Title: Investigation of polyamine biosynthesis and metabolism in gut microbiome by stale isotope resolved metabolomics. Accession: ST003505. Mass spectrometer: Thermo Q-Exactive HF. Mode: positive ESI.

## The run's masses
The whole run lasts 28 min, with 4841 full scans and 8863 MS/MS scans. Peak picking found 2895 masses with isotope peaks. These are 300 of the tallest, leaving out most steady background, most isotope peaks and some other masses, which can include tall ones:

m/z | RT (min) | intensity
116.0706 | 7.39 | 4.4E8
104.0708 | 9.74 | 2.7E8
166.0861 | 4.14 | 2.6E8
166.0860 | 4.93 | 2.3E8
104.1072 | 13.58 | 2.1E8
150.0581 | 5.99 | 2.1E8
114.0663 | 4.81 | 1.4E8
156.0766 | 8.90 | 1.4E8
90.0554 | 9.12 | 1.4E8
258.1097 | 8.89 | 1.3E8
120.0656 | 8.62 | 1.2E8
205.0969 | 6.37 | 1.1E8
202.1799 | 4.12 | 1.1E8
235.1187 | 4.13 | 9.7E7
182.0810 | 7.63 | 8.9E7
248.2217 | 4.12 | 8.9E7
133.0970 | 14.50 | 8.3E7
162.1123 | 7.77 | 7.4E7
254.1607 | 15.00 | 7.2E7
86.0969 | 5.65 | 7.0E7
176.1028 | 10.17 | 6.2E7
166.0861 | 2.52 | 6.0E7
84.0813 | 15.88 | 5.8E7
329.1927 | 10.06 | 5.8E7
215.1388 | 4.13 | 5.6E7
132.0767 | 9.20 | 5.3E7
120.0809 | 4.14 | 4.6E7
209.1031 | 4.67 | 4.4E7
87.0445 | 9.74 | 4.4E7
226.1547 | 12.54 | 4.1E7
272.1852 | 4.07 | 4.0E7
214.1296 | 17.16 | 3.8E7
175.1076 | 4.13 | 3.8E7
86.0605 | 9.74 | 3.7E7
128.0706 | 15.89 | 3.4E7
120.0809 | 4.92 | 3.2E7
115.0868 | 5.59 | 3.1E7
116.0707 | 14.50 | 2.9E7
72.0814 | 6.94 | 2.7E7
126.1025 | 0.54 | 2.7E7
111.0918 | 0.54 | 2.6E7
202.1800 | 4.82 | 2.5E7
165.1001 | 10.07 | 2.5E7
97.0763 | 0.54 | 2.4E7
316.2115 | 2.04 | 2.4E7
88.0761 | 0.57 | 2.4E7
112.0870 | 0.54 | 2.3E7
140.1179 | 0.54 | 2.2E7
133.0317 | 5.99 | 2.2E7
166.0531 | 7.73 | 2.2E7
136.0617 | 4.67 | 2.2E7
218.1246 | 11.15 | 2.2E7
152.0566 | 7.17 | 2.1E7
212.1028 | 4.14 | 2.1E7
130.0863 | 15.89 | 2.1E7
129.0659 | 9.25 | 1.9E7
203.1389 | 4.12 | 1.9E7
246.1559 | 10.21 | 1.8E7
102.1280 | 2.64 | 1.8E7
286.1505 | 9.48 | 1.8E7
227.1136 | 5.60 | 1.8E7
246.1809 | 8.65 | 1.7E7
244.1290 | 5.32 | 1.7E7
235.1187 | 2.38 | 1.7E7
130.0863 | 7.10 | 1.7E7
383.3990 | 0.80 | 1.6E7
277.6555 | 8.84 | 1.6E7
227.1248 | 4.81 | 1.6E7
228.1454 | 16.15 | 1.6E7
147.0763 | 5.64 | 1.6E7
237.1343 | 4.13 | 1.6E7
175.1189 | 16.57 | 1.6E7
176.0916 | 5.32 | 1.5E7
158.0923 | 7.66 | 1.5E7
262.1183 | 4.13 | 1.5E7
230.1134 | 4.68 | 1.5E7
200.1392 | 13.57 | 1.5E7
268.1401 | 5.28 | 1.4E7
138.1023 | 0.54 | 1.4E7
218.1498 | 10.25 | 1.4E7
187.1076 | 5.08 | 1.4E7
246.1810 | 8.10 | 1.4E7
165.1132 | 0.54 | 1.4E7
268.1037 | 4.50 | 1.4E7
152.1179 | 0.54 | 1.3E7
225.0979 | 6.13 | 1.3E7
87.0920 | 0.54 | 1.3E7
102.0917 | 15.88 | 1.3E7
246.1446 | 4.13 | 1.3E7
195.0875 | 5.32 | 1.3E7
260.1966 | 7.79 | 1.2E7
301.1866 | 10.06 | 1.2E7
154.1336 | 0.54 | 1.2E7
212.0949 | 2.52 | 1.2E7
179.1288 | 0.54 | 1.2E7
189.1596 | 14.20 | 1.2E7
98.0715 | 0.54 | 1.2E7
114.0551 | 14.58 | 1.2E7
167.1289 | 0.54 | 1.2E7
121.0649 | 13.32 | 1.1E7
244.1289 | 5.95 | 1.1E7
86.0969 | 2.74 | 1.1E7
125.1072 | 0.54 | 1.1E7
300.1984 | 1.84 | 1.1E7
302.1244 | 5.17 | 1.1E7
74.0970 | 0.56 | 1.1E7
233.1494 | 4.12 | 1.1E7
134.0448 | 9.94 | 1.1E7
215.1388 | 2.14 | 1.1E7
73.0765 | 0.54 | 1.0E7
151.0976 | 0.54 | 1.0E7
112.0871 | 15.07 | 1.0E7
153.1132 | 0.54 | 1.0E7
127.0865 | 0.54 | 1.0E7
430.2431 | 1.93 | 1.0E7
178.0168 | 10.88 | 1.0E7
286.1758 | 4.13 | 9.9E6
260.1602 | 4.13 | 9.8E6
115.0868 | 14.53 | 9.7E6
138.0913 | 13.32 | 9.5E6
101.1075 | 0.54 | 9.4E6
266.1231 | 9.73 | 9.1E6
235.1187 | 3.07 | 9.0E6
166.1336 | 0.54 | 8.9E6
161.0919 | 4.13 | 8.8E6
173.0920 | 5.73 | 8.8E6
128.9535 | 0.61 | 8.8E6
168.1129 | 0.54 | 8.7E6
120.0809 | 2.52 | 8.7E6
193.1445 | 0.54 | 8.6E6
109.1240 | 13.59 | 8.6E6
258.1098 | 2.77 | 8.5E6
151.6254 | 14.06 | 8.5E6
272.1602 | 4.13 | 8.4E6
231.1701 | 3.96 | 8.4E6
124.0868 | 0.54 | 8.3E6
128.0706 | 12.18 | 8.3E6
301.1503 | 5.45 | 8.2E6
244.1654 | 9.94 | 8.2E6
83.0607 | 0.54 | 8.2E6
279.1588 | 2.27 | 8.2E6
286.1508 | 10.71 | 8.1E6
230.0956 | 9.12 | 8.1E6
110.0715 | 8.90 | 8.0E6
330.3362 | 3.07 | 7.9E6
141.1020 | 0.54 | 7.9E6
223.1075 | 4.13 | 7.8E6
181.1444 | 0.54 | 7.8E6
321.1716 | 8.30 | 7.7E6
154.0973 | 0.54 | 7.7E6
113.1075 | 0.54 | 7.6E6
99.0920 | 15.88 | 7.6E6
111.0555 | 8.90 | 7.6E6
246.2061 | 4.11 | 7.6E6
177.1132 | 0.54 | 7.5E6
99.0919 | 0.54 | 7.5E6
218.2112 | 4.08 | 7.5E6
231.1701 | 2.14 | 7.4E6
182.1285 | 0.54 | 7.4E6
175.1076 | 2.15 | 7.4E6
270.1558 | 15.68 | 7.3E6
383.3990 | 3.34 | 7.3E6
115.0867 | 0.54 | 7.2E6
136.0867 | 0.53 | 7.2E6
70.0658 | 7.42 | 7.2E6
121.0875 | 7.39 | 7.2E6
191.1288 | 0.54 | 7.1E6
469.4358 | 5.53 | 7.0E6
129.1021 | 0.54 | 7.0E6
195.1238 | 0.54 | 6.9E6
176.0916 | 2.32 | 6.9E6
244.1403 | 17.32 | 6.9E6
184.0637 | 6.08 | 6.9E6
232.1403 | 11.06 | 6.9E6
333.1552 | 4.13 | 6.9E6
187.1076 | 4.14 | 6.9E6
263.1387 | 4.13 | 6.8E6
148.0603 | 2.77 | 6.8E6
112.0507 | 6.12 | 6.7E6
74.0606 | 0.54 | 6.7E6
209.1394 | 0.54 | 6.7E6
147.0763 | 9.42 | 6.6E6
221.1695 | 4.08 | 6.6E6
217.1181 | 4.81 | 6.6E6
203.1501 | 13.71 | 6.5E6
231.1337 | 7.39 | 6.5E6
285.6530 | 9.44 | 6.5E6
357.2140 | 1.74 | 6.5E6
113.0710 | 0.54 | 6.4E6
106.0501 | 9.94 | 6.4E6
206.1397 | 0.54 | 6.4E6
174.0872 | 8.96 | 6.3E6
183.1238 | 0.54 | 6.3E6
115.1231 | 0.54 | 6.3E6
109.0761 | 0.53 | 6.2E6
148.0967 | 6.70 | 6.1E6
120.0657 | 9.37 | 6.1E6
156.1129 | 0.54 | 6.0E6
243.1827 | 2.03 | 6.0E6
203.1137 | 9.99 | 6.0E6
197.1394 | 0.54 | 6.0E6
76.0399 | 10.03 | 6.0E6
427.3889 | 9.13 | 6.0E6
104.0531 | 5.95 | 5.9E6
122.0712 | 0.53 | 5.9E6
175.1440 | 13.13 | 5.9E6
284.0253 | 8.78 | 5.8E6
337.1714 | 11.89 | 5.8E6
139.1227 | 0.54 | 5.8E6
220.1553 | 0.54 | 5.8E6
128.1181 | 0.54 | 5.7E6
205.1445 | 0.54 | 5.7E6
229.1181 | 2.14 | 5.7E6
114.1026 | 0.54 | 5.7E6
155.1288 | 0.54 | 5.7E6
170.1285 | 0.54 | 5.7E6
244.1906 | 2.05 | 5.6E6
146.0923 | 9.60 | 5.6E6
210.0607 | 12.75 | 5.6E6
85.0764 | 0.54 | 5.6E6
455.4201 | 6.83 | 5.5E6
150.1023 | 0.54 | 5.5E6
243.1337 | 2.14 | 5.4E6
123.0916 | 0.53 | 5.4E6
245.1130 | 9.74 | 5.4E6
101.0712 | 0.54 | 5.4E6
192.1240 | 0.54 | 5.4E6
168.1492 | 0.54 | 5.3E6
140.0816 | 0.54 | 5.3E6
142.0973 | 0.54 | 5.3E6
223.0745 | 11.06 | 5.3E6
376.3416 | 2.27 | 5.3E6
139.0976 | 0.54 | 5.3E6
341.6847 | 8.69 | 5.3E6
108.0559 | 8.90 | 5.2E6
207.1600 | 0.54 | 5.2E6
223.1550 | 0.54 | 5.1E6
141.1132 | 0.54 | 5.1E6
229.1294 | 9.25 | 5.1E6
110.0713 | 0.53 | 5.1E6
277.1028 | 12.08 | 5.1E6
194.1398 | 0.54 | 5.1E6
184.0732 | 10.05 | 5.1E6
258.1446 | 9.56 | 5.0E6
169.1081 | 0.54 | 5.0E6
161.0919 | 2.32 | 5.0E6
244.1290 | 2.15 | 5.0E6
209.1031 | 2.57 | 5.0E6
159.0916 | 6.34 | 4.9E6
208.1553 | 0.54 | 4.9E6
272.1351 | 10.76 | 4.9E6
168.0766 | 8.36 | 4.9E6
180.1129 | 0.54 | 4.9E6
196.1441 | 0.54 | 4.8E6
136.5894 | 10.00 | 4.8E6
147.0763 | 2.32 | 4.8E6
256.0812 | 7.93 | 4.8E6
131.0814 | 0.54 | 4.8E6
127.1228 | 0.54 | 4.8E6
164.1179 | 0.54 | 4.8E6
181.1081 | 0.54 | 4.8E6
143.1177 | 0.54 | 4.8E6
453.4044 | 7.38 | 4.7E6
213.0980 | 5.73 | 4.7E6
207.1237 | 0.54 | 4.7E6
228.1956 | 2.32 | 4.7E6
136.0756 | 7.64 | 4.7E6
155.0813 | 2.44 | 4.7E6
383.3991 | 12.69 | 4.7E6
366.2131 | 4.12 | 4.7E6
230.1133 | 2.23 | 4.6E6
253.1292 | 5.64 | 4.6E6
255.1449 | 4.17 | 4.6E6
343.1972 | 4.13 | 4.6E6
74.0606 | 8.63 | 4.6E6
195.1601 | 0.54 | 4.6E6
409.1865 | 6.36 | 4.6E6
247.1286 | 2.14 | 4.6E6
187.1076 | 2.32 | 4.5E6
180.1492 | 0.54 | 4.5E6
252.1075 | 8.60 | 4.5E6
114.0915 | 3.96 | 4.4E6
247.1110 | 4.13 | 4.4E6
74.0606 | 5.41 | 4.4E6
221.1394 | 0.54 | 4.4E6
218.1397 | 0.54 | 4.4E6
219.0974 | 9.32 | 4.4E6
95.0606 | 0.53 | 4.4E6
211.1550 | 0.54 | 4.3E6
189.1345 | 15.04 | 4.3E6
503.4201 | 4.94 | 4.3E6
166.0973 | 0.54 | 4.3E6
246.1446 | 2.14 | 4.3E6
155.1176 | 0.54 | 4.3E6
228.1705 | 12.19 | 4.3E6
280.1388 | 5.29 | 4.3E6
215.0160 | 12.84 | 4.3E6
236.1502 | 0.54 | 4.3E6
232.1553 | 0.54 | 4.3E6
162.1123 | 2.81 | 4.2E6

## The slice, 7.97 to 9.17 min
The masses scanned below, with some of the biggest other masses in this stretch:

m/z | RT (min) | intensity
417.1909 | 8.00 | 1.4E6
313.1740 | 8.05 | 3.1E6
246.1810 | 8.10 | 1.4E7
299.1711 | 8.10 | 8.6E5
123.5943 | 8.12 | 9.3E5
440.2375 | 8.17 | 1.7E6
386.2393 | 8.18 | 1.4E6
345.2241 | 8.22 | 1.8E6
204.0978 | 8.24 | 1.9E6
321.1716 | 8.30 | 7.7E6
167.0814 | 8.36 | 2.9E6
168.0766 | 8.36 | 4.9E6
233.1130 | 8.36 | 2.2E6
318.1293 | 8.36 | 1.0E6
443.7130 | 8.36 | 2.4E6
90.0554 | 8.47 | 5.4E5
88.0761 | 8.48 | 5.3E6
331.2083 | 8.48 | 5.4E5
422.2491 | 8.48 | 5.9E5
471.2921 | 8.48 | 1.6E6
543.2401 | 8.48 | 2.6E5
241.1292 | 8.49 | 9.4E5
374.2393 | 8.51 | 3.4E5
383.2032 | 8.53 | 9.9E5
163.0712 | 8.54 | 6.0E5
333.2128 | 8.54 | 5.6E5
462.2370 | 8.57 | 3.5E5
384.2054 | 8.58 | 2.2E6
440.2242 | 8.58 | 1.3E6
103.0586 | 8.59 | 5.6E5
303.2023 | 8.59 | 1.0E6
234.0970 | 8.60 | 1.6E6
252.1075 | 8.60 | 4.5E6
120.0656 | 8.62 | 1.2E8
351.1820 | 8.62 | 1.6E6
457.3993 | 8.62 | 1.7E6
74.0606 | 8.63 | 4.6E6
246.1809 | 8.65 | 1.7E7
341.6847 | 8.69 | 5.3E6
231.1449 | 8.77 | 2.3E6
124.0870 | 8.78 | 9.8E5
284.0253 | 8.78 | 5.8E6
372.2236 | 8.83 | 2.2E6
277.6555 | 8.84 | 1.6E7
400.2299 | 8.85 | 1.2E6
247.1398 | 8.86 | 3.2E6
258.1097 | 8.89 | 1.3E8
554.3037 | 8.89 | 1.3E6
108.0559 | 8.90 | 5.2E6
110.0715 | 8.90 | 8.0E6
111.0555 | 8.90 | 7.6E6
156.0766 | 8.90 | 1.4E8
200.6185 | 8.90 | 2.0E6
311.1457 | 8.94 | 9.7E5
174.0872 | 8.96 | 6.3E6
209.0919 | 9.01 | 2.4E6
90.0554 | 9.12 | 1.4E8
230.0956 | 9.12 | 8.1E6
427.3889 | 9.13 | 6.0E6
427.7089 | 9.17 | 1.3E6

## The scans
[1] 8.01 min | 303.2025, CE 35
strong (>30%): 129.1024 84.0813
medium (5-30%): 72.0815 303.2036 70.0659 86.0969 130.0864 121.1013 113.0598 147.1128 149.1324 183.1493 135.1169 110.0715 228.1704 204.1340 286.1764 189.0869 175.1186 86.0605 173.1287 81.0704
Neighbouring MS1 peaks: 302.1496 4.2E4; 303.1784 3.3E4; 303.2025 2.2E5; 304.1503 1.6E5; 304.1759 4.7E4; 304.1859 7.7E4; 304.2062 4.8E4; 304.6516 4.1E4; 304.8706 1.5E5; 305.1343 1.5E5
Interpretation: C13H27N4O4+; most likely C13H26N4O4 as [M+H]+. No structure assigned.
Peak formulas, by exact mass:
- 70.0659 C4H8N+
- 72.0815 C4H10N+
- 81.0704 C6H9+
- 84.0813 C5H10N+
- 86.0605 C4H8NO+
- 86.0969 C5H12N+
- 110.0715 C5H8N3+ (loss of C8H19NO4)
- 113.0598 C6H9O2+ (loss of C7H18N4O2)
- 121.1013 C9H13+ (loss of C4H14N4O4)
- 129.1024 C6H13N2O+ (loss of C7H14N2O3)
- 130.0864 C6H12NO2+ (loss of C7H15N3O2)
- 135.1169 C10H15+ (loss of C3H12N4O4)
- 147.1128 C6H15N2O2+ (loss of C7H12N2O2)
- 149.1324 C11H17+ (loss of C2H10N4O4)
- 173.1287 C8H17N2O2+ (loss of C5H10N2O2)
- 175.1186 C6H15N4O2+ (loss of C7H12O2)
- 183.1493 C10H19N2O+ (loss of C3H8N2O3)
- 189.0869 C7H13N2O4+ (loss of C6H14N2)
- 204.1340 C8H18N3O3+ (loss of C5H9NO)
- 228.1704 C11H22N3O2+ (loss of C2H5NO2)
- 286.1764 C13H24N3O4+ (loss of NH3)
- 303.2036 C13H27N4O4+ precursor

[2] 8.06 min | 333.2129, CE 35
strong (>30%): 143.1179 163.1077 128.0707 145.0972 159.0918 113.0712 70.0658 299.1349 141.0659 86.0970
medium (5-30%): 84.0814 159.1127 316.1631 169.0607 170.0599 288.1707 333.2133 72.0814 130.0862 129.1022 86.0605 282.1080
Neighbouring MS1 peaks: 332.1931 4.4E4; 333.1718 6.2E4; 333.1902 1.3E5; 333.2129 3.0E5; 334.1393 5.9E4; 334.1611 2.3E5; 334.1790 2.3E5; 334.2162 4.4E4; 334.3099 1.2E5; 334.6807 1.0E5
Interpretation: C14H29N4O5+; most likely C14H28N4O5 as [M+H]+. No structure assigned.
Peak formulas, by exact mass:
- 70.0658 C4H8N+
- 72.0814 C4H10N+
- 84.0814 C5H10N+
- 86.0605 C4H8NO+
- 86.0970 C5H12N+
- 113.0712 C5H9N2O+
- 128.0707 C6H10NO2+
- 129.1022 C6H13N2O+
- 130.0862 C6H12NO2+
- 141.0659 C6H9N2O2+ (loss of C8H20N2O3)
- 143.1179 C7H15N2O+ (loss of C7H14N2O4)
- 145.0972 C6H13N2O2+ (loss of C8H16N2O3)
- 159.0918 C10H11N2+
- 159.1127 C7H15N2O2+ (loss of C7H14N2O3)
- 163.1077 C6H15N2O3+ (loss of C8H14N2O2)
- 169.0607 C7H9N2O3+
- 170.0599 C11H8NO+
- 333.2133 C14H29N4O5+ precursor

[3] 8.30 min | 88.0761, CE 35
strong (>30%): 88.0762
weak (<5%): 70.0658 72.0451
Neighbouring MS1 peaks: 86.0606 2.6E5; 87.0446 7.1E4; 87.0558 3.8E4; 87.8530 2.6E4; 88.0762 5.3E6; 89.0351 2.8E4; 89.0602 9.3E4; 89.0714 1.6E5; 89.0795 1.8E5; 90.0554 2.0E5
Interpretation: C4H10NO+; most likely C4H9NO as [M+H]+. No structure assigned.
Peak formulas, by exact mass:
- 70.0658 C4H8N+ (loss of H2O)
- 72.0451 C3H6NO+ (loss of CH4)
- 88.0762 C4H10NO+ precursor

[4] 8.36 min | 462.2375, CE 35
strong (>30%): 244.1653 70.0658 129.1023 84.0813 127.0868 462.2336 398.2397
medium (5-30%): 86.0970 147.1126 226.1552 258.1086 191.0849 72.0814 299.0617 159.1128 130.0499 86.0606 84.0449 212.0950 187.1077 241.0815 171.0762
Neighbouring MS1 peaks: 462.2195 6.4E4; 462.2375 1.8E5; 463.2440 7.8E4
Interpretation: C19H36N5O6S+; most likely C19H35N5O6S as [M+H]+. No structure assigned. This scan alone may not settle the call.
Peak formulas, by exact mass:
- 70.0658 C4H8N+
- 72.0814 C4H10N+
- 84.0449 C4H6NO+
- 84.0813 C5H10N+
- 86.0606 C4H8NO+
- 86.0970 C5H12N+
- 127.0868 C6H11N2O+
- 129.1023 C6H13N2O+
- 130.0499 C5H8NO3+
- 147.1126 C6H15N2O2+
- 159.1128 C7H15N2O2+
- 171.0762 C7H11N2O3+
- 187.1077 C8H15N2O3+
- 191.0849 C7H15N2O2S+
- 226.1552 C11H20N3O2+
- 244.1653 C11H22N3O3+
- 258.1086 C10H16N3O5+
- 398.2397 C18H32N5O5+ (loss of CH4OS)

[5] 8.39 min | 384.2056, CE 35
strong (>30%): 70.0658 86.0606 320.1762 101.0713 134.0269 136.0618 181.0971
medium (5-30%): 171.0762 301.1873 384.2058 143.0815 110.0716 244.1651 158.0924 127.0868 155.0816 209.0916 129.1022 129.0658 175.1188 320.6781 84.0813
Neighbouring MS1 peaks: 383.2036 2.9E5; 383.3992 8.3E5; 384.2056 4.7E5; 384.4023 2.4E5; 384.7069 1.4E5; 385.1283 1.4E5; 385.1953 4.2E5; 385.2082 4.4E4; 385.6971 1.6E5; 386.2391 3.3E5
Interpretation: C16H27N6O5+; most likely C16H26N6O5 as [M+H]+. No structure assigned. The selected precursor is its M+1 isotope peak.

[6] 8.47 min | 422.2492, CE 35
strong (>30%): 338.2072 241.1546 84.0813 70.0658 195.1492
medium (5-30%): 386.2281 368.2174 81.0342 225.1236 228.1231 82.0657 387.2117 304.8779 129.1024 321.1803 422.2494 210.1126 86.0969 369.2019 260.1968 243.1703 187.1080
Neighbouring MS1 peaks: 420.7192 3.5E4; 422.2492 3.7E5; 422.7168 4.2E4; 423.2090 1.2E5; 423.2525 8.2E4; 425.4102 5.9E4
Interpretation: C18H36N3O8+; most likely C18H35N3O8 as [M+H]+. No structure assigned. Likely class: Carboxylic acids and derivatives.
Peak formulas, by exact mass:
- 70.0658 C4H8N+
- 81.0342 C5H5O+
- 82.0657 C5H8N+
- 84.0813 C5H10N+
- 86.0969 C5H12N+
- 129.1024 C6H13N2O+
- 187.1080 C8H15N2O3+
- 195.1492 C11H19N2O+
- 210.1126 C11H16NO3+
- 225.1236 C11H17N2O3+
- 228.1231 C11H18NO4+ (loss of C7H18N2O4)
- 241.1546 C12H21N2O3+ (loss of C6H15NO5)
- 243.1703 C12H23N2O3+ (loss of C6H13NO5)
- 260.1968 C12H26N3O3+ (loss of C6H10O5)
- 338.2072 C17H28N3O4+
- 369.2019 C18H29N2O6+ (loss of 2 H2O + NH3)
- 422.2494 C18H36N3O8+ precursor

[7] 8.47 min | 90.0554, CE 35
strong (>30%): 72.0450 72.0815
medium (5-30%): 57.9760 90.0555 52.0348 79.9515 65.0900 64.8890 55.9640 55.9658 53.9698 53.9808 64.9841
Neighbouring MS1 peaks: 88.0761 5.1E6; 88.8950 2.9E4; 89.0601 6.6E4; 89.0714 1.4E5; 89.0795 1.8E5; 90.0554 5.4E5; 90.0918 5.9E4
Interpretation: Mass differences fit H2O to 72.0450. Fragments with one fitting formula: 72.0450 C3H6NO+.

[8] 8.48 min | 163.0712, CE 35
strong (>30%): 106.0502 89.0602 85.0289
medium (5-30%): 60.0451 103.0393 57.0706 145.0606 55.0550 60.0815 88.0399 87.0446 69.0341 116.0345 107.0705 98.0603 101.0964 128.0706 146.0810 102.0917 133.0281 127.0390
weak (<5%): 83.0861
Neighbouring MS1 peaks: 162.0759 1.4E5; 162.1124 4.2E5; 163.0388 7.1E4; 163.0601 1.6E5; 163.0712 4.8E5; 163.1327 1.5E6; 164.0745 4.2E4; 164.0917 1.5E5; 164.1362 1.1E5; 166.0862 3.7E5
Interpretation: Tentatively Glycyl-serine, NCC(=O)NC(CO)C(=O)O or a related isomer (C5H10N2O4, [M+H]+). The spectrum may be mixed.
Peak formulas, by exact mass:
- 55.0550 C4H7+ (loss of CH4N2O4)
- 57.0706 C4H9+ (loss of CH2N2O4)
- 60.0451 C2H6NO+ (loss of C3H5NO3)
- 60.0815 C3H10N+ (loss of C2HNO4)
- 69.0341 C4H5O+ (loss of CH6N2O3)
- 85.0289 C4H5O2+ (loss of CH6N2O2)
- 87.0446 C4H7O2+ (loss of CH4N2O2)
- 88.0399 C3H6NO2+ (loss of C2H5NO2)
- 89.0602 C4H9O2+ (loss of CH2N2O2)
- 103.0393 C4H7O3+ (loss of CH4N2O)
- 106.0502 C3H8NO3+ (loss of C2H3NO)
- 107.0705 C4H11O3+ (loss of CN2O)
- 116.0345 C4H6NO3+ (loss of CH5NO)
- 145.0606 C5H9N2O3+ (loss of H2O)

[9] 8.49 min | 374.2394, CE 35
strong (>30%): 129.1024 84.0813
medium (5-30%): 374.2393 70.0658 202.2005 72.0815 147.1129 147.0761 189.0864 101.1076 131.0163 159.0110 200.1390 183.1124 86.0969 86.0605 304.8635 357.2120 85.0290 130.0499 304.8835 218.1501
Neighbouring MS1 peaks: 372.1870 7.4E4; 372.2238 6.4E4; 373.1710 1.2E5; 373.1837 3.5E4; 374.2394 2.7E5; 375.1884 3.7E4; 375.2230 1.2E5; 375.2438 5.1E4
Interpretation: C16H32N5O5+; most likely C16H31N5O5 as [M+H]+. No structure assigned. Likely class: Polypeptides.
Peak formulas, by exact mass:
- 70.0658 C4H8N+
- 72.0815 C4H10N+
- 84.0813 C5H10N+
- 85.0290 C4H5O2+
- 86.0605 C4H8NO+
- 86.0969 C5H12N+
- 101.1076 C5H13N2+
- 129.1024 C6H13N2O+
- 130.0499 C5H8NO3+
- 147.0761 C5H11N2O3+
- 147.1129 C6H15N2O2+
- 183.1124 C9H15N2O2+ (loss of C7H17N3O3)
- 200.1390 C9H18N3O2+ (loss of C7H14N2O3)
- 218.1501 C9H20N3O3+ (loss of C7H12N2O2)
- 374.2393 C16H32N5O5+ precursor

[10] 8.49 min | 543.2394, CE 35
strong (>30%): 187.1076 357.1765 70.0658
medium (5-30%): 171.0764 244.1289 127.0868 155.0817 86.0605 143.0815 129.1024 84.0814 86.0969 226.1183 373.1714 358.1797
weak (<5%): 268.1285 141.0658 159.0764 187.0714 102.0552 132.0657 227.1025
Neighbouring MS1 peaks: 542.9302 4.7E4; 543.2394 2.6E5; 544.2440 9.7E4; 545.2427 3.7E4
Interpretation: C22H35N6O10+; most likely C22H34N6O10 as [M+H]+. No structure assigned.
Peak formulas, by exact mass:
- 70.0658 C4H8N+
- 84.0814 C5H10N+
- 86.0605 C4H8NO+
- 86.0969 C5H12N+
- 127.0868 C6H11N2O+
- 129.1024 C6H13N2O+
- 141.0658 C6H9N2O2+
- 143.0815 C6H11N2O2+
- 155.0817 C7H11N2O2+
- 159.0764 C6H11N2O3+
- 171.0764 C7H11N2O3+
- 187.1076 C8H15N2O3+
- 226.1183 C10H16N3O3+
- 244.1289 C10H18N3O4+
- 373.1714 C15H25N4O7+ (loss of C7H10N2O3)
Ranked candidates for C22H34N6O10 [M+H]+:
- CC(NC(=O)C1CCCN1C(=O)CNC(=O)C1CC(O)CN1C(=O)C(CCC(=O)O)NC(=O)CN)C(=O)O (in silico) (0.19)
- not listed (0.81)

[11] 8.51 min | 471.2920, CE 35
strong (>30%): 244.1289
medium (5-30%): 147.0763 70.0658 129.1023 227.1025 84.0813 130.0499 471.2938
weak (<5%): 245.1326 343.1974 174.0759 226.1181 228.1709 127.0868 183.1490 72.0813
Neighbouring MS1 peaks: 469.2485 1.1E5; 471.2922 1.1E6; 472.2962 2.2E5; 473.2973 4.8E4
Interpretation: Composition C21H39N6O6+; not identified further. Likely class: Carboxylic acids and derivatives.
Peak formulas, by exact mass:
- 70.0658 C4H8N+
- 84.0813 C5H10N+
- 129.1023 C6H13N2O+
- 130.0499 C5H8NO3+
- 147.0763 C5H11N2O3+
- 227.1025 C10H15N2O4+
- 244.1289 C10H18N3O4+
- 471.2938 C21H39N6O6+ precursor

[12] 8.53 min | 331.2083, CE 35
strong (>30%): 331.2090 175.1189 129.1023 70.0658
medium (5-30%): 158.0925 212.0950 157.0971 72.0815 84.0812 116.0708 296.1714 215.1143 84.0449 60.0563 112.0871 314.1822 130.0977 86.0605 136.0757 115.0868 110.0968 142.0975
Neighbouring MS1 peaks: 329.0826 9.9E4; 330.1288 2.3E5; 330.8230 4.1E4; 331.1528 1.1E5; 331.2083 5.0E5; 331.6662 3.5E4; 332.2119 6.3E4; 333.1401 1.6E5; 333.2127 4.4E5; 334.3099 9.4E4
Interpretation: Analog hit: Valylarginine | CC(C)C(N)C(=O)NC(CCCN=C(N)N)C(=O)O | [M+H]+ | delta +57.0215 | +C2H3NO. That gives C13H26N6O4 ([M+H]+). The link is tentative.
Peak formulas, by exact mass:
- 70.0658 C4H8N+
- 72.0815 C4H10N+
- 84.0812 C5H10N+
- 112.0871 C5H10N3+
- 115.0868 C5H11N2O+
- 116.0708 C5H10NO2+
- 129.1023 C6H13N2O+
- 130.0977 C5H12N3O+
- 142.0975 C6H12N3O+ (loss of C7H15N3O3)
- 158.0925 C6H12N3O2+ (loss of C7H15N3O2)
- 175.1189 C6H15N4O2+ (loss of C7H12N2O2)
- 215.1143 C8H15N4O3+ (loss of C5H12N2O)
- 296.1714 C13H22N5O3+ (loss of H2O + NH3)
- 314.1822 C13H24N5O4+ (loss of NH3)
- 331.2090 C13H27N6O4+ precursor

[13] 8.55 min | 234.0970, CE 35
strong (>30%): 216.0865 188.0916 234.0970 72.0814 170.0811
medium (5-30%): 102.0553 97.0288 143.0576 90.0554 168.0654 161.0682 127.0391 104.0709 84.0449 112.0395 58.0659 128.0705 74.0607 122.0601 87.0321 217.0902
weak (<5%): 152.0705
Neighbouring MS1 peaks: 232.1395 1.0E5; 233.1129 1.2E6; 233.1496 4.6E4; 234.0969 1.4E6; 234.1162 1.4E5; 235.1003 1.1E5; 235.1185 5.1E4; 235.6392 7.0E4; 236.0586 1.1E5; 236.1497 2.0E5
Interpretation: Composition C9H16NO6+; not identified further. Likely class: Carboxylic acids and derivatives.
Peak formulas, by exact mass:
- 58.0659 C3H8N+ (loss of C6H8O6)
- 72.0814 C4H10N+ (loss of C5H6O6)
- 74.0607 C3H8NO+ (loss of C6H8O5)
- 84.0449 C4H6NO+ (loss of C5H10O5)
- 90.0554 C3H8NO2+ (loss of C6H8O4)
- 97.0288 C5H5O2+ (loss of C4H11NO4)
- 102.0553 C4H8NO2+ (loss of C5H8O4)
- 104.0709 C4H10NO2+ (loss of C5H6O4)
- 112.0395 C5H6NO2+ (loss of C4H10O4)
- 122.0601 C7H8NO+
- 127.0391 C6H7O3+ (loss of C3H9NO3)
- 128.0705 C6H10NO2+ (loss of C3H6O4)
- 152.0705 C8H10NO2+
- 168.0654 C8H10NO3+
- 170.0811 C8H12NO3+ (loss of CH2O2 + H2O)
- 188.0916 C8H14NO4+ (loss of CH2O2)
- 216.0865 C9H14NO5+ (loss of H2O)
- 234.0970 C9H16NO6+ precursor

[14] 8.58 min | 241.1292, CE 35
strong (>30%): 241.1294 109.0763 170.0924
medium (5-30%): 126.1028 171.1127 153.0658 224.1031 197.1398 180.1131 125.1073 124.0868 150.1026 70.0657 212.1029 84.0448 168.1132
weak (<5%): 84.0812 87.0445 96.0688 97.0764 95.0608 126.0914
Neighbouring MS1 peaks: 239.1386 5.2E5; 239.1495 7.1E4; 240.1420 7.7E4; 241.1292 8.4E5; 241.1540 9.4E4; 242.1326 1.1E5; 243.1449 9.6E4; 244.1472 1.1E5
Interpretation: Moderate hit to Anserine, Cn1cncc1CC(N=C(O)CCN)C(=O)O; C10H16N4O3 as [M+H]+. The formula is firmer than the structure. (Organic acids and derivatives / Peptidomimetics).
Peak formulas, by exact mass:
- 95.0608 C5H7N2+ (loss of C5H10N2O3)
- 97.0764 C5H9N2+ (loss of C5H8N2O3)
- 109.0763 C6H9N2+ (loss of C4H8N2O3)
- 124.0868 C6H10N3+ (loss of C4H7NO3)
- 126.1028 C6H12N3+ (loss of C4H5NO3)
- 150.1026 C8H12N3+ (loss of C2H5NO3)
- 153.0658 C7H9N2O2+ (loss of C3H8N2O)
- 168.1132 C8H14N3O+ (loss of C2H3NO2)
- 170.0924 C7H12N3O2+ (loss of C3H5NO)
- 180.1131 C9H14N3O+ (loss of CH3NO2)
- 197.1398 C9H17N4O+ (loss of CO2)
- 212.1029 C9H14N3O3+ (loss of CH3N)
- 224.1031 C10H14N3O3+ (loss of NH3)
- 241.1294 C10H17N4O3+ precursor

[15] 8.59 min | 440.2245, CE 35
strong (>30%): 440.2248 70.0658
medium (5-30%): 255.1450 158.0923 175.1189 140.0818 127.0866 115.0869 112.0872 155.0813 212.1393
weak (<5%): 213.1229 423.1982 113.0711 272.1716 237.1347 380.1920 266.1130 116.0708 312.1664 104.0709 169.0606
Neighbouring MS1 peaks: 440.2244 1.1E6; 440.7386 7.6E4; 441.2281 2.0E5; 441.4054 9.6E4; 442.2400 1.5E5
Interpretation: C18H30N7O6+; most likely C18H29N7O6 as [M+H]+. No structure assigned. Likely class: Polypeptides.
Peak formulas, by exact mass:
- 70.0658 C4H8N+
- 112.0872 C5H10N3+
- 113.0711 C5H9N2O+
- 115.0869 C5H11N2O+
- 116.0708 C5H10NO2+
- 127.0866 C6H11N2O+
- 140.0818 C6H10N3O+
- 155.0813 C7H11N2O2+
- 158.0923 C6H12N3O2+
- 175.1189 C6H15N4O2+
- 212.1393 C10H18N3O2+
- 255.1450 C11H19N4O3+ (loss of C7H11N3O3)
- 272.1716 C11H22N5O3+ (loss of C7H8N2O3)
- 440.2248 C18H30N7O6+ precursor
Ranked candidates for C18H29N7O6 [M+H]+:
- N=C(N)NCCCC(NC(=O)C1CCCN1C(=O)CNC(=O)C1CCC(=O)N1)C(=O)O (in silico) (0.11)
- not listed (0.89)

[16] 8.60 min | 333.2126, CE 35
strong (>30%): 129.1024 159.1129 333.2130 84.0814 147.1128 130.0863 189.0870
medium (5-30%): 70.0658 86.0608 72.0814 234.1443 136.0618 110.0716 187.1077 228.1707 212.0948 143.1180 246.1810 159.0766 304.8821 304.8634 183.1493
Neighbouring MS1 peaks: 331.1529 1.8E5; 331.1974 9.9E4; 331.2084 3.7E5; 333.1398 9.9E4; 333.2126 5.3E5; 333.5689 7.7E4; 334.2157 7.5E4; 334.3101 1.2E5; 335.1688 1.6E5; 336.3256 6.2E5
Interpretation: C14H29N4O5+; most likely C14H28N4O5 as [M+H]+. No structure assigned. Likely class: Polypeptides.
Peak formulas, by exact mass:
- 70.0658 C4H8N+
- 72.0814 C4H10N+
- 84.0814 C5H10N+
- 86.0608 C4H8NO+
- 110.0716 C5H8N3+
- 129.1024 C6H13N2O+
- 130.0863 C6H12NO2+
- 143.1180 C7H15N2O+ (loss of C7H14N2O4)
- 147.1128 C6H15N2O2+ (loss of C8H14N2O3)
- 159.0766 C6H11N2O3+ (loss of C8H18N2O2)
- 159.1129 C7H15N2O2+ (loss of C7H14N2O3)
- 183.1493 C10H19N2O+ (loss of C4H10N2O4)
- 187.1077 C8H15N2O3+ (loss of C6H14N2O2)
- 189.0870 C7H13N2O4+ (loss of C7H16N2O)
- 228.1707 C11H22N3O2+ (loss of C3H7NO3)
- 246.1810 C11H24N3O3+ (loss of C3H5NO2)
- 333.2130 C14H29N4O5+ precursor

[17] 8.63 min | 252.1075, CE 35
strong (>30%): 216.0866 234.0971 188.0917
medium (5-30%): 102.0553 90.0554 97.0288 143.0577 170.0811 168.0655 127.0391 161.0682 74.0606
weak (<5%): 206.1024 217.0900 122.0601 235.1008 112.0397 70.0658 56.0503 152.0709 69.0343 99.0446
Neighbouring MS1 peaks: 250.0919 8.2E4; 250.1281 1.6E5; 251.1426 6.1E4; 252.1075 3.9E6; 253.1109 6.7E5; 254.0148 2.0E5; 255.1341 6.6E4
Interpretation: C9H18NO7+; most likely C9H17NO7 as [M+H]+. No structure assigned. Likely class: Carboxylic acids and derivatives.
Peak formulas, by exact mass:
- 74.0606 C3H8NO+ (loss of C6H10O6)
- 90.0554 C3H8NO2+ (loss of C6H10O5)
- 97.0288 C5H5O2+
- 102.0553 C4H8NO2+ (loss of C5H10O5)
- 127.0391 C6H7O3+
- 168.0655 C8H10NO3+
- 170.0811 C8H12NO3+
- 188.0917 C8H14NO4+ (loss of CH2O2 + H2O)
- 206.1024 C8H16NO5+ (loss of CH2O2)
- 216.0866 C9H14NO5+ (loss of 2 H2O)
- 234.0971 C9H16NO6+ (loss of H2O)
Ranked candidates for C9H17NO7 [M+H]+:
- N-(1-Deoxy-1-fructosyl)alanine, CC(NCC1(O)OC(CO)C(O)C1O)C(=O)O (0.17)
- N-(1-deoxy-fructopyranos-1-yl)-alanine betaine, CC(NCC1(O)OCC(O)C(O)C1O)C(=O)O (0.11)
- CC(NCC(=O)C(O)C(O)C(O)CO)C(=O)O (0.06)
- CC(NC(C=O)C(O)C(O)C(O)CO)C(=O)O (0.04)
- CC(NC1(CO)OCC(O)C(O)C1O)C(=O)O (0.04)
- not listed (0.58)

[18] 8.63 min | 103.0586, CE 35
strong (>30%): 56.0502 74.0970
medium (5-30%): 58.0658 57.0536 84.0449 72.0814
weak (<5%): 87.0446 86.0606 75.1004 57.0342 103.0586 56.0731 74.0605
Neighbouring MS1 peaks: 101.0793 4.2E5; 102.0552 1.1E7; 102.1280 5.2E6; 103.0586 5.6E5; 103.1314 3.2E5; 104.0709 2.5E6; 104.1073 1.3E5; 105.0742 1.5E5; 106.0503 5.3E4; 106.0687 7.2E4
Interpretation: No confident match or formula.

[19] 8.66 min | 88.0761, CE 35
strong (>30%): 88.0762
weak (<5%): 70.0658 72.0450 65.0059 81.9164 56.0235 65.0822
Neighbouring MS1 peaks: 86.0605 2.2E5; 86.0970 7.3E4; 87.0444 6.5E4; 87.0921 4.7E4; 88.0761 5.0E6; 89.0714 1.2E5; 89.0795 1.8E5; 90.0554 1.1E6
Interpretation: Mass differences fit H2O to 70.0658. Fragments with one fitting formula: 72.0450 C3H6NO+, 70.0658 C4H8N+.

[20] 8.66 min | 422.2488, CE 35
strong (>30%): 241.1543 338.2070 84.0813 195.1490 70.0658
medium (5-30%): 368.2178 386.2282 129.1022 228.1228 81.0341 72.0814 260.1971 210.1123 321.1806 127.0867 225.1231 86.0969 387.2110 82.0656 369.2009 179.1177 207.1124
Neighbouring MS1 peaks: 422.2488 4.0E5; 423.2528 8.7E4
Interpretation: C18H36N3O8+; most likely C18H35N3O8 as [M+H]+. No structure assigned. Likely class: Carboxylic acids and derivatives.
Peak formulas, by exact mass:
- 70.0658 C4H8N+
- 72.0814 C4H10N+
- 81.0341 C5H5O+
- 82.0656 C5H8N+
- 84.0813 C5H10N+
- 86.0969 C5H12N+
- 127.0867 C6H11N2O+
- 129.1022 C6H13N2O+
- 179.1177 C10H15N2O+
- 195.1490 C11H19N2O+
- 207.1124 C11H15N2O2+
- 210.1123 C11H16NO3+
- 225.1231 C11H17N2O3+
- 228.1228 C11H18NO4+ (loss of C7H18N2O4)
- 241.1543 C12H21N2O3+ (loss of C6H15NO5)
- 260.1971 C12H26N3O3+ (loss of C6H10O5)
- 321.1806 C17H25N2O4+
- 368.2178 C18H30N3O5+ (loss of 3 H2O)
- 386.2282 C18H32N3O6+ (loss of 2 H2O)

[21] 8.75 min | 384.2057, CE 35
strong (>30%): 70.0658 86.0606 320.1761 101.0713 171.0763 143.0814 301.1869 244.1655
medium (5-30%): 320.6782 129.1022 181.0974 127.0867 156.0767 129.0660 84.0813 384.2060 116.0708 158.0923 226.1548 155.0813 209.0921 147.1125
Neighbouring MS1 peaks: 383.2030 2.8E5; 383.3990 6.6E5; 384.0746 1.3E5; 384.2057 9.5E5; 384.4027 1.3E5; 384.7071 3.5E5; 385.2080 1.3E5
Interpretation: Fragments with one fitting formula: 171.0763 C7H11N2O3+, 158.0923 C6H12N3O2+, 156.0767 C6H10N3O2+, 143.0814 C6H11N2O2+, 129.1022 C6H13N2O+, 129.0660 C5H9N2O2+, 127.0867 C6H11N2O+, 116.0708 C5H10NO2+, 101.0713 C4H9N2O+, 86.0606 C4H8NO+, 84.0813 C5H10N+, 70.0658 C4H8N+. Ranked ion formulas (unconfirmed): C17H30N5O3S+ 0.26.

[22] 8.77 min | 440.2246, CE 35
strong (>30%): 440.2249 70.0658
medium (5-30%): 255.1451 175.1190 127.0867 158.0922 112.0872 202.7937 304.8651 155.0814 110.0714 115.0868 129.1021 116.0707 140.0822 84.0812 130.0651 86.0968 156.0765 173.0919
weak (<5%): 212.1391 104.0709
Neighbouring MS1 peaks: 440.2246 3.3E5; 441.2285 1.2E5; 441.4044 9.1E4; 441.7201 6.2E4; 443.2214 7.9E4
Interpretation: C18H30N7O6+; most likely C18H29N7O6 as [M+H]+. No structure assigned. Likely class: Polypeptides.
Peak formulas, by exact mass:
- 70.0658 C4H8N+
- 84.0812 C5H10N+
- 86.0968 C5H12N+
- 104.0709 C4H10NO2+
- 110.0714 C5H8N3+
- 112.0872 C5H10N3+
- 115.0868 C5H11N2O+
- 116.0707 C5H10NO2+
- 127.0867 C6H11N2O+
- 129.1021 C6H13N2O+
- 130.0651 C9H8N+
- 140.0822 C6H10N3O+
- 155.0814 C7H11N2O2+
- 156.0765 C6H10N3O2+
- 158.0922 C6H12N3O2+
- 173.0919 C7H13N2O3+
- 175.1190 C6H15N4O2+
- 212.1391 C10H18N3O2+
- 255.1451 C11H19N4O3+ (loss of C7H11N3O3)
- 440.2249 C18H30N7O6+ precursor
Ranked candidates for C18H29N7O6 [M+H]+:
- N=C(N)NCCCC(NC(=O)C1CCCN1C(=O)CNC(=O)C1CCC(=O)N1)C(=O)O (in silico) (0.11)
- not listed (0.89)

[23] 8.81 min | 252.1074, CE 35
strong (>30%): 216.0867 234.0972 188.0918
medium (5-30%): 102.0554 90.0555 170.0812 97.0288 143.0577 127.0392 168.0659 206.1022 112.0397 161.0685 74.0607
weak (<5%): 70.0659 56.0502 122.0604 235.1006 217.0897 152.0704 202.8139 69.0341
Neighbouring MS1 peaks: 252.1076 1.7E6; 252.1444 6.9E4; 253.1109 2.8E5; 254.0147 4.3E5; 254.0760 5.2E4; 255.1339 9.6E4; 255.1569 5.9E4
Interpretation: C9H18NO7+; most likely C9H17NO7 as [M+H]+. No structure assigned. Likely class: Carboxylic acids and derivatives.
Peak formulas, by exact mass:
- 56.0502 C3H6N+ (loss of C6H12O7)
- 70.0659 C4H8N+ (loss of C5H10O7)
- 74.0607 C3H8NO+ (loss of C6H10O6)
- 90.0555 C3H8NO2+ (loss of C6H10O5)
- 97.0288 C5H5O2+
- 102.0554 C4H8NO2+ (loss of C5H10O5)
- 112.0397 C5H6NO2+
- 127.0392 C6H7O3+
- 168.0659 C8H10NO3+
- 170.0812 C8H12NO3+
- 188.0918 C8H14NO4+ (loss of CH2O2 + H2O)
- 206.1022 C8H16NO5+ (loss of CH2O2)
- 216.0867 C9H14NO5+ (loss of 2 H2O)
- 234.0972 C9H16NO6+ (loss of H2O)
Ranked candidates for C9H17NO7 [M+H]+:
- N-(1-Deoxy-1-fructosyl)alanine, CC(NCC1(O)OC(CO)C(O)C1O)C(=O)O (0.17)
- N-(1-deoxy-fructopyranos-1-yl)-alanine betaine, CC(NCC1(O)OCC(O)C(O)C1O)C(=O)O (0.11)
- CC(NCC(=O)C(O)C(O)C(O)CO)C(=O)O (0.06)
- CC(NC(C=O)C(O)C(O)C(O)CO)C(=O)O (0.04)
- CC(NC1(CO)OCC(O)C(O)C1O)C(=O)O (0.04)
- not listed (0.58)

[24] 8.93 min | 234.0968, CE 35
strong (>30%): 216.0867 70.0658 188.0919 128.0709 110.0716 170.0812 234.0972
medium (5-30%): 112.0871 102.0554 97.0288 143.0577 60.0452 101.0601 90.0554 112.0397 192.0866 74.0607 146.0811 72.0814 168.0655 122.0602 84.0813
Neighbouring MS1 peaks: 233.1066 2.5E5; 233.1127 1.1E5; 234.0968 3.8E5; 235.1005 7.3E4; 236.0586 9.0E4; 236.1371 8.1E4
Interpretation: This mass peaks at the same time as that of scan 17, and together they fit one molecule, C9H17NO7, as [M+H]+ there and [M+H-H2O]+ here. So this ion is probably C9H16NO6+.
Peak formulas, by exact mass:
- 60.0452 C2H6NO+ (loss of C7H10O5)
- 70.0658 C4H8N+ (loss of C5H8O6)
- 72.0814 C4H10N+ (loss of C5H6O6)
- 74.0607 C3H8NO+ (loss of C6H8O5)
- 84.0813 C5H10N+ (loss of C4H6O6)
- 90.0554 C3H8NO2+ (loss of C6H8O4)
- 97.0288 C5H5O2+ (loss of C4H11NO4)
- 101.0601 C5H9O2+ (loss of C4H7NO4)
- 102.0554 C4H8NO2+ (loss of C5H8O4)
- 112.0397 C5H6NO2+ (loss of C4H10O4)
- 122.0602 C7H8NO+
- 128.0709 C6H10NO2+ (loss of C3H6O4)
- 146.0811 C6H12NO3+ (loss of C3H4O3)
- 168.0655 C8H10NO3+
- 170.0812 C8H12NO3+ (loss of CH2O2 + H2O)
- 188.0919 C8H14NO4+ (loss of CH2O2)
- 192.0866 C7H14NO5+ (loss of C2H2O)
- 216.0867 C9H14NO5+ (loss of H2O)
- 234.0972 C9H16NO6+ precursor

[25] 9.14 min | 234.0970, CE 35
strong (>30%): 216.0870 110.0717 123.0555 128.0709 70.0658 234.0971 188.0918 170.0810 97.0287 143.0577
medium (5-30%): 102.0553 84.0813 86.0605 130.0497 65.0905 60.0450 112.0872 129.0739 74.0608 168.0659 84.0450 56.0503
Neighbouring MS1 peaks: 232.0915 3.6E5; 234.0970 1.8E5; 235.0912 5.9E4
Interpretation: This mass peaks at the same time as that of scan 17, and together they fit one molecule, C9H17NO7, as [M+H]+ there and [M+H-H2O]+ here. That would make the ion C9H16NO6+.
Peak formulas, by exact mass:
- 56.0503 C3H6N+ (loss of C6H10O6)
- 60.0450 C2H6NO+ (loss of C7H10O5)
- 70.0658 C4H8N+ (loss of C5H8O6)
- 74.0608 C3H8NO+ (loss of C6H8O5)
- 84.0450 C4H6NO+ (loss of C5H10O5)
- 84.0813 C5H10N+ (loss of C4H6O6)
- 86.0605 C4H8NO+ (loss of C5H8O5)
- 97.0287 C5H5O2+ (loss of C4H11NO4)
- 102.0553 C4H8NO2+ (loss of C5H8O4)
- 128.0709 C6H10NO2+ (loss of C3H6O4)
- 130.0497 C5H8NO3+ (loss of C4H8O3)
- 168.0659 C8H10NO3+
- 170.0810 C8H12NO3+ (loss of CH2O2 + H2O)
- 188.0918 C8H14NO4+ (loss of CH2O2)
- 216.0870 C9H14NO5+ (loss of H2O)
- 234.0971 C9H16NO6+ precursor
Ranked candidates for C9H15NO6 [M+H]+:
- CC(O)C(NC(=O)CCCC(=O)O)C(=O)O (in silico) (0.08)
- CC(CC(=O)O)C(=O)NC(C(=O)O)C(C)O (0.03)
- not listed (0.89)

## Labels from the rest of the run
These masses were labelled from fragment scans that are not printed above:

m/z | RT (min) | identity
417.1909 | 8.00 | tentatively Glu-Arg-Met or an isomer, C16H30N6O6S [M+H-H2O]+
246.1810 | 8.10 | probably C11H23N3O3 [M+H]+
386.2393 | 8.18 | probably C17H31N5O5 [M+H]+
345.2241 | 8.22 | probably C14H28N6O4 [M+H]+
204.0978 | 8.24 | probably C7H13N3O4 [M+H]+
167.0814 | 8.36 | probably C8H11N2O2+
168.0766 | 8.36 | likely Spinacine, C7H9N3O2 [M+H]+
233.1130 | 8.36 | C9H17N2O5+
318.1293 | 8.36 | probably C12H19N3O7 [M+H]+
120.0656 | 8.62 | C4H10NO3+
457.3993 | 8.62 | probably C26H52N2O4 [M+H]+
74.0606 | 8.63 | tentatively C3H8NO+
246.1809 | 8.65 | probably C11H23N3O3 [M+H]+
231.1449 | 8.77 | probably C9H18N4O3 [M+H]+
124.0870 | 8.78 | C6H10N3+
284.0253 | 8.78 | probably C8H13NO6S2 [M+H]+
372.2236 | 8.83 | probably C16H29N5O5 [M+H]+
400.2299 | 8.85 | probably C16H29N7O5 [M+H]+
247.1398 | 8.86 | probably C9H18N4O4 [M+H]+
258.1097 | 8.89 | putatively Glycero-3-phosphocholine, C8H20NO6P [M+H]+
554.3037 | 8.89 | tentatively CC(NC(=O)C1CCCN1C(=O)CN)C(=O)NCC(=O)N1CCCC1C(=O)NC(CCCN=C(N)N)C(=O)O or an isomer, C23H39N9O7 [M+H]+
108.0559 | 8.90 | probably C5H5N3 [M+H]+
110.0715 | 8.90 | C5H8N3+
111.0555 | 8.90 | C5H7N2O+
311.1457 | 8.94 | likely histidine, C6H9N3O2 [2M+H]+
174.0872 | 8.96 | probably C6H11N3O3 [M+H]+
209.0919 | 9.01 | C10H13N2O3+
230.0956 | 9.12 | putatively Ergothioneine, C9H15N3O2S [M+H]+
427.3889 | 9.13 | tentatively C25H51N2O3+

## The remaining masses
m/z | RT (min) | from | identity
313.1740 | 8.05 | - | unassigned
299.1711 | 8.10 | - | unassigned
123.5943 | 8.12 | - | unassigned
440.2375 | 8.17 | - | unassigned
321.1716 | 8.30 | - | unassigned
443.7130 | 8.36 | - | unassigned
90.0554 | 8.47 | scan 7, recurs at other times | unassigned (perhaps background, or a peak's tail)
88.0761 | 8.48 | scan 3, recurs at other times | probably C4H9NO [M+H]+ (perhaps background, or a peak's tail)
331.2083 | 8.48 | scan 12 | probably C13H26N6O4 [M+H]+
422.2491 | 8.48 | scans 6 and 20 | probably C18H35N3O8 [M+H]+
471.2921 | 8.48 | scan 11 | C21H39N6O6+
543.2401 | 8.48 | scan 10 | probably C22H34N6O10 [M+H]+
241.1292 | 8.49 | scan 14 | tentatively Anserine or an isomer, C10H16N4O3 [M+H]+
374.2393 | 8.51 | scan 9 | probably C16H31N5O5 [M+H]+
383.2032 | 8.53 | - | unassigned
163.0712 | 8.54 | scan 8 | tentatively Glycyl-serine or an isomer, C5H10N2O4 [M+H]+ (the spectrum may be mixed)
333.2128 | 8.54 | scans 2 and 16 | probably C14H28N4O5 [M+H]+
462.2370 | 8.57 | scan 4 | probably C19H35N5O6S [M+H]+
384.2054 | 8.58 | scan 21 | unassigned
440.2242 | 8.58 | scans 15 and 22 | probably C18H29N7O6 [M+H]+
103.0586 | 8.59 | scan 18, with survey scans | probably an isotope peak of 102.0552
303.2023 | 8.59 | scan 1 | probably C13H26N4O4 [M+H]+
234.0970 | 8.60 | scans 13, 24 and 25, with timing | probably [M+H-H2O]+ of the molecule that gives 252.1075 (C9H17NO7)
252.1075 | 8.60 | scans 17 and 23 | probably C9H17NO7 [M+H]+
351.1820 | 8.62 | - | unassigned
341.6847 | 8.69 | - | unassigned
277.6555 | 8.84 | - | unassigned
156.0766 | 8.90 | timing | probably [M+H]+ of the molecule that gives 311.1457 (likely histidine)
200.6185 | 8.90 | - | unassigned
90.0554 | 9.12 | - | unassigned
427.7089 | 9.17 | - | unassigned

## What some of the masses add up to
- At 8.60 min, 2 masses probably come from one molecule, C9H17NO7: 252.1075 [M+H]+ and 234.0970 [M+H-H2O]+.
- At 8.94 min, 2 masses probably come from one molecule, likely histidine (C6H9N3O2): 311.1457 [2M+H]+ and 156.0766 [M+H]+.